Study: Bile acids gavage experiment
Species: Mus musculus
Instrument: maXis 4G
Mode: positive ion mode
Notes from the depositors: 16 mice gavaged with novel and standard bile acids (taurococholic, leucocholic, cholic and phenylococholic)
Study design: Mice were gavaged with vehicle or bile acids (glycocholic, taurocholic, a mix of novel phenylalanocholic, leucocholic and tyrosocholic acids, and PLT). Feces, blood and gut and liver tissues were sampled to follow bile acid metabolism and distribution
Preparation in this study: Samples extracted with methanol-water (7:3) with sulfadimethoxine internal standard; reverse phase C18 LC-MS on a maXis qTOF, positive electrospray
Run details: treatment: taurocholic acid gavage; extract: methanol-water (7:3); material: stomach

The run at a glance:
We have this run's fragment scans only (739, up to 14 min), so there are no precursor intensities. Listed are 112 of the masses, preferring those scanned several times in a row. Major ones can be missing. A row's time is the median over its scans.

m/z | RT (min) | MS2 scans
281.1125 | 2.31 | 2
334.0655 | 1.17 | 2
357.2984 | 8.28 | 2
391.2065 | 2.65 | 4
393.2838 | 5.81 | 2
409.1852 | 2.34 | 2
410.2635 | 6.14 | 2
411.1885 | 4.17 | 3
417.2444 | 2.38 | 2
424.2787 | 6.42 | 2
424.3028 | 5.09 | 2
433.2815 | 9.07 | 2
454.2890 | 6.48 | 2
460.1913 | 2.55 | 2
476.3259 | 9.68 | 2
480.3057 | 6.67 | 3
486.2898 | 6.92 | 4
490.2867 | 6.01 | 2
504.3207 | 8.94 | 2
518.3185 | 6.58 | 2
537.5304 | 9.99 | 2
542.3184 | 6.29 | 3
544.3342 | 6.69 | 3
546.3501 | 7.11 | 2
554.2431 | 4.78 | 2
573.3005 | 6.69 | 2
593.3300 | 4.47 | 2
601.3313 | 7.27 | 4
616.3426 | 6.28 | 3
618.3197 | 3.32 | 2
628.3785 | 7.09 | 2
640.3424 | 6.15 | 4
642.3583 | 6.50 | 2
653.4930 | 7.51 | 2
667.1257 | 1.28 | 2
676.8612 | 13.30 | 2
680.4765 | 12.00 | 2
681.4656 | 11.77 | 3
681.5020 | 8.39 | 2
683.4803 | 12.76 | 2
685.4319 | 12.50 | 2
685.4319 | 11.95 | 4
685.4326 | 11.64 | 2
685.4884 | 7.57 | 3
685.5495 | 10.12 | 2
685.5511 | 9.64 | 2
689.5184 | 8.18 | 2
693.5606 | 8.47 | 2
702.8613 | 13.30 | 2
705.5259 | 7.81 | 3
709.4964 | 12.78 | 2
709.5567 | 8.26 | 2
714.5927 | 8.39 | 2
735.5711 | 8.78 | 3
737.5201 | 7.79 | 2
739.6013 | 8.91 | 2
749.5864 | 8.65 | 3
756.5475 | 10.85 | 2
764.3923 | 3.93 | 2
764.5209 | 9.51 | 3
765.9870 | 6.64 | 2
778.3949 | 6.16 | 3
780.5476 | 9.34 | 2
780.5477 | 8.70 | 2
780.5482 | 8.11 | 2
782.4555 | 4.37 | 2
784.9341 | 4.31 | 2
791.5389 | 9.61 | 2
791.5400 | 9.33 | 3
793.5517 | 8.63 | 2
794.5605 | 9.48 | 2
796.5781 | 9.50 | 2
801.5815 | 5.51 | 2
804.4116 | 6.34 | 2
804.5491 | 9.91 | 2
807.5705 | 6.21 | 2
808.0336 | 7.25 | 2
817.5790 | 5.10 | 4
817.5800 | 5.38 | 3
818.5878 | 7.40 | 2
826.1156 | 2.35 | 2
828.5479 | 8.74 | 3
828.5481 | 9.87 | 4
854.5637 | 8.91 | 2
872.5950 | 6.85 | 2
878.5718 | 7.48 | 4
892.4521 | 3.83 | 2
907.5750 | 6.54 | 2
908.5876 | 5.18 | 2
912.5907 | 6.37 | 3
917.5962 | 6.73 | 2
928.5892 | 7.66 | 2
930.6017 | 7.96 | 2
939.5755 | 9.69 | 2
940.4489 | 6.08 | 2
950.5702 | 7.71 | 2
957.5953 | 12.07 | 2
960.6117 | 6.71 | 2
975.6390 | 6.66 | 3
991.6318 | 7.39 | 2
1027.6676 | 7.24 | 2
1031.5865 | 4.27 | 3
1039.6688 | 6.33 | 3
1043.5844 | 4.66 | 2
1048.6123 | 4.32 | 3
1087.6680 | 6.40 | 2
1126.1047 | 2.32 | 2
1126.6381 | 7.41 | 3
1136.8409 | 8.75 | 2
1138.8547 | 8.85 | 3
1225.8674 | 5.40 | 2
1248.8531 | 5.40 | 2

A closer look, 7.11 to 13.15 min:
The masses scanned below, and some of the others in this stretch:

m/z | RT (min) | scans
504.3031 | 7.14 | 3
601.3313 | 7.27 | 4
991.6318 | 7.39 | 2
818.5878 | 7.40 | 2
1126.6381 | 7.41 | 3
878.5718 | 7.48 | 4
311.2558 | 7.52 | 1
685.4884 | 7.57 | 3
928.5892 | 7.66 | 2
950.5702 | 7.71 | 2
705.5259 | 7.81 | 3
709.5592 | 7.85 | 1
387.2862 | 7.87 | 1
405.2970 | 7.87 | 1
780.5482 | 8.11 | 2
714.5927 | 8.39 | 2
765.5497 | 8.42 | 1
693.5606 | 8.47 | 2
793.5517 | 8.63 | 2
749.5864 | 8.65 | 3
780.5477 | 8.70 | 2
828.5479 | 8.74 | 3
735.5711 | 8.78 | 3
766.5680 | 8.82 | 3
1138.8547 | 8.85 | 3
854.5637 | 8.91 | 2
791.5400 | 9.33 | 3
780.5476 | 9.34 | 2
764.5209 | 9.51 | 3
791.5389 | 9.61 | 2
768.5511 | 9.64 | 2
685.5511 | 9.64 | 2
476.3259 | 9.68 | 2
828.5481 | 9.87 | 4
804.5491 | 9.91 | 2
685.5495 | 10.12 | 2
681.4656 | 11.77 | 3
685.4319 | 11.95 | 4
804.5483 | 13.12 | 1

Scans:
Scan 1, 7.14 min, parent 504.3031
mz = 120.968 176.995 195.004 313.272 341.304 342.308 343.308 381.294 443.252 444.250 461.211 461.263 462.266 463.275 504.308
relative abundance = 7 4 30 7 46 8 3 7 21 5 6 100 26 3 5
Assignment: Lipid LPE 18:0 (C23H48NO7P, [M+Na]+); chains and positions are not fixed.
Fragment ions: 504.308 C23H48NNaO7P+ precursor; 461.263 C21H43NaO7P+ (loss of C2H5N); 444.250 C20H40NNaO6P+ (loss of C3H8O); 443.252 C21H41NaO6P+ (loss of C2H7NO); 341.304 C21H41O3+; 120.968 C2H2O4P+

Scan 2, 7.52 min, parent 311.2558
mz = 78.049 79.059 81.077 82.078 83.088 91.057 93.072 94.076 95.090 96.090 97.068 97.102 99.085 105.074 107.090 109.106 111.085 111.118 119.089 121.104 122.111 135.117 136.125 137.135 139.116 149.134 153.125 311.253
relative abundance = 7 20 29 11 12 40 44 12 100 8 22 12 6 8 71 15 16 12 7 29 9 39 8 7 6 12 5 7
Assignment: Ion formula C19H35O3+; adduct and structure open. Some main peaks are unassigned, so the spectrum may be mixed.

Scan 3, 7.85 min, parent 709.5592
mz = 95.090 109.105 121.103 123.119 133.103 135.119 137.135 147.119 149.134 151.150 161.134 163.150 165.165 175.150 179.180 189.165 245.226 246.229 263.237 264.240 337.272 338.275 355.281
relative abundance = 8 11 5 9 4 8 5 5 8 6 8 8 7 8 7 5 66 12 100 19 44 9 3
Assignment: Best ion formula, uncertain: C42H77O8+. A better scan would help confirm this.
Fragment ions: 337.272 C21H37O3+; 263.237 C18H31O+; 245.226 C18H29+; 189.165 C14H21+; 179.180 C13H23+

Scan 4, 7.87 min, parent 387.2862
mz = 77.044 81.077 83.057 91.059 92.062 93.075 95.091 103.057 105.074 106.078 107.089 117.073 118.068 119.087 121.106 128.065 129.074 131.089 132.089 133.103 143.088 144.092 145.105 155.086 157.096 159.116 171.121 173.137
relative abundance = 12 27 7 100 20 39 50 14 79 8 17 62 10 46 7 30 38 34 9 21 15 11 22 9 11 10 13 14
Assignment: Best ion formula, uncertain: C25H39O3+. Some main peaks are unassigned, so the spectrum may be mixed.

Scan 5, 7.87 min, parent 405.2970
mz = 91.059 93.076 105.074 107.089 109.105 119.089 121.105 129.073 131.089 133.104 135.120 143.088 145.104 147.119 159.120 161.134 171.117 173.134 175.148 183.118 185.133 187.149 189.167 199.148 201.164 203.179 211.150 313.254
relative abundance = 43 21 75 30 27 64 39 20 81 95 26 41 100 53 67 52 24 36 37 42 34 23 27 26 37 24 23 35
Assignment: Ion formula C25H41O4+; adduct and structure open. A better scan would help confirm this. Some main peaks are unassigned, so the spectrum may be mixed.

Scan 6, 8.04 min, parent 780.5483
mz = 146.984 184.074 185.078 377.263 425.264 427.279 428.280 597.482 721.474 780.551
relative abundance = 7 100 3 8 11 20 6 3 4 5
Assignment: Ion C44H79NO8P+, likely [M+H]+ of C44H78NO8P; structure open.
Fragment ions: 780.551 C44H79NO8P+ precursor; 184.074 C5H15NO4P+; 146.984 C4H4O4P+

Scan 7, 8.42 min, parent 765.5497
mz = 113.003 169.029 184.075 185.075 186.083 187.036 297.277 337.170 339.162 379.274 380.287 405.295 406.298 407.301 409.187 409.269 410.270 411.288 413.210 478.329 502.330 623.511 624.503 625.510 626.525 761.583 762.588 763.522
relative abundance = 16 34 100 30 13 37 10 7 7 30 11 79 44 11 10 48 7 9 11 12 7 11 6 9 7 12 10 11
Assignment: Likely the lipid SM 38:6;O3 (C43H77N2O7P, [M+H]+).
Fragment ions: 626.525 C37H73NO4P+; 623.511 C33H72N2O6P+; 502.330 C26H49NO6P+; 478.329 C24H49NO6P+; 379.274 C25H35N2O+; 337.170 C24H21N2+; 187.036 C4H12O6P+; 184.075 C12H10NO+

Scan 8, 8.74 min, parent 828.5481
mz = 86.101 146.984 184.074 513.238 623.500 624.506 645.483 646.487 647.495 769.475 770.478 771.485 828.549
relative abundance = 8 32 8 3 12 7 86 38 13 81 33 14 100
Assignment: Ion formula C46H80NNaO8P+; adduct and structure open.
Fragment ions: 828.549 C46H80NNaO8P+ precursor; 771.485 C42H71NNaO8P+•; 769.475 C43H71NaO8P+ (loss of C3H9N); 146.984 C4H4O4P+

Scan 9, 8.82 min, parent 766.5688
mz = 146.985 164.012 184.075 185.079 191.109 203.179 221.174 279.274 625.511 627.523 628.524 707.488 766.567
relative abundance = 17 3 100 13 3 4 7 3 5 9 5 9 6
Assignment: Ion formula C44H81NO7P+; adduct and structure open.
Fragment ions: 766.567 C44H81NO7P+ precursor; 221.174 C11H25O4+; 203.179 C15H23+; 184.075 C12H10NO+; 146.985 C4H4O4P+

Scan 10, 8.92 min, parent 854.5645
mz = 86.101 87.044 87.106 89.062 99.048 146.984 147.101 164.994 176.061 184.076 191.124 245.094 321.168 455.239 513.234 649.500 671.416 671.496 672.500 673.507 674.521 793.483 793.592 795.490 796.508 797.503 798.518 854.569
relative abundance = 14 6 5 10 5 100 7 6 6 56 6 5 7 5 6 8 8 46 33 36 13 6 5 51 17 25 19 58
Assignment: Ion C48H82NNaO8P+, likely [M+Na]+ of C48H82NO8P; structure open. Likely class: Glycerophospholipids.
Fragment ions: 854.569 C48H82NNaO8P+ precursor; 321.168 C16H26NaO5+; 184.076 C12H10NO+; 147.101 C7H15O3+; 146.984 C4H4O4P+; 87.044 C4H7O2+

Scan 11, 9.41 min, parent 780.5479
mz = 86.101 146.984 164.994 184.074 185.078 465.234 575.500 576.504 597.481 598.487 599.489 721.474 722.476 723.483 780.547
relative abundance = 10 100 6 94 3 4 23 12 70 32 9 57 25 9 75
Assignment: Ion formula C42H80NNaO8P+; adduct and structure open.
Fragment ions: 780.547 C42H80NNaO8P+ precursor; 575.500 C35H68NaO4+; 146.984 C4H4O4P+

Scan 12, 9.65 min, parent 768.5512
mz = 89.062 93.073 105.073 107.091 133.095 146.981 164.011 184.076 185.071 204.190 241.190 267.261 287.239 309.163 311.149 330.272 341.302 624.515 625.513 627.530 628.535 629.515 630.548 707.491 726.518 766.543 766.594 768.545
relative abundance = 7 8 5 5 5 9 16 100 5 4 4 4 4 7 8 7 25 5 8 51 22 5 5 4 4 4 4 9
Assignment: Ion formula C43H79NO8P+; adduct and structure open.
Fragment ions: 630.548 C40H72NO4+; 629.515 C40H69O5+; 309.163 C24H21+; 184.076 C12H10NO+; 164.011 C4H7NO4P+

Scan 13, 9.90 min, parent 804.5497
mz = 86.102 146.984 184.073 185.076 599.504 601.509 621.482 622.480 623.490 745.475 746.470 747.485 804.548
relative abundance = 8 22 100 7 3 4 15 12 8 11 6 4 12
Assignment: Lipid PC 38:7 (C46H78NO8P, [M+H]+); chains and positions are not fixed.
Fragment ions: 804.548 C46H79NO8P+ precursor; 622.480 C33H69NO7P+; 184.073 C5H15NO4P+; 146.984 C4H4O4P+

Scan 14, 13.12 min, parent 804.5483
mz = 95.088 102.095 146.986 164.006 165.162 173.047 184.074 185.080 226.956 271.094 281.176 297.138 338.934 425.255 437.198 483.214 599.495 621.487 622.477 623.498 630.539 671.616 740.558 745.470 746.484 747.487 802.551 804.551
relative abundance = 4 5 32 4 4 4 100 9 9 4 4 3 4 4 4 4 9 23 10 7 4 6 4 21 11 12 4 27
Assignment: Ion formula C44H80NNaO8P+; adduct and structure open. Likely class: Glycerophospholipids.
Fragment ions: 804.551 C44H80NNaO8P+ precursor; 746.484 C41H72NaO8P+•

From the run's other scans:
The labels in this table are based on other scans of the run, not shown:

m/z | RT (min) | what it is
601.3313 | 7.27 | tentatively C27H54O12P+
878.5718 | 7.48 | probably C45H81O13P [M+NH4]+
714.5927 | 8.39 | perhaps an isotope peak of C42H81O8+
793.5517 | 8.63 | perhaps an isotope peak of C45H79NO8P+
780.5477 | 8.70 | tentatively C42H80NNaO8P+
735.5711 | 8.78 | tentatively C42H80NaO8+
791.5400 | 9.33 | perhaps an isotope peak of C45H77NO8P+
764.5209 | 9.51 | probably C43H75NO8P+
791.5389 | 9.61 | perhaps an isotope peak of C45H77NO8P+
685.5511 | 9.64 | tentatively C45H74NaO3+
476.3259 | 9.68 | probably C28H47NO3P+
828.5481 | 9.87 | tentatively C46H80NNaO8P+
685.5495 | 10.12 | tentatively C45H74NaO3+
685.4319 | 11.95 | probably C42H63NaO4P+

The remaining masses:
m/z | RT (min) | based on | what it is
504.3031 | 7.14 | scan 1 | LPE 18:0, C23H48NO7P [M+Na]+
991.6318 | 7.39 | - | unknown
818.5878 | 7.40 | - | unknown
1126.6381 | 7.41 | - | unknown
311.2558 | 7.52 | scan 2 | probably C19H35O3+ (the spectrum may be mixed)
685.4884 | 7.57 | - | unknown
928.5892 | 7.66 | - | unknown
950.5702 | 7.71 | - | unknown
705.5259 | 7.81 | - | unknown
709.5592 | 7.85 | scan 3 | tentatively C42H77O8+
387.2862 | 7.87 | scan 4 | tentatively C25H39O3+ (the spectrum may be mixed)
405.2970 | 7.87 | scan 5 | probably C25H41O4+ (the spectrum may be mixed)
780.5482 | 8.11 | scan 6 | probably C44H78NO8P [M+H]+
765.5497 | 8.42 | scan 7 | likely SM 38:6;O3, C43H77N2O7P [M+H]+
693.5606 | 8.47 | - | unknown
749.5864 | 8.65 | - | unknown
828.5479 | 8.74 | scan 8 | C46H80NNaO8P+
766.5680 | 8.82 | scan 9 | C44H81NO7P+
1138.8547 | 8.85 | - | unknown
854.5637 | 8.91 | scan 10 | probably C48H82NO8P [M+Na]+
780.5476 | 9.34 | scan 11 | C42H80NNaO8P+
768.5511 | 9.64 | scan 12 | C43H79NO8P+
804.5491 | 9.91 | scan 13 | PC 38:7, C46H78NO8P [M+H]+
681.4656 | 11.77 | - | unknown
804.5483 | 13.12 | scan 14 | C44H80NNaO8P+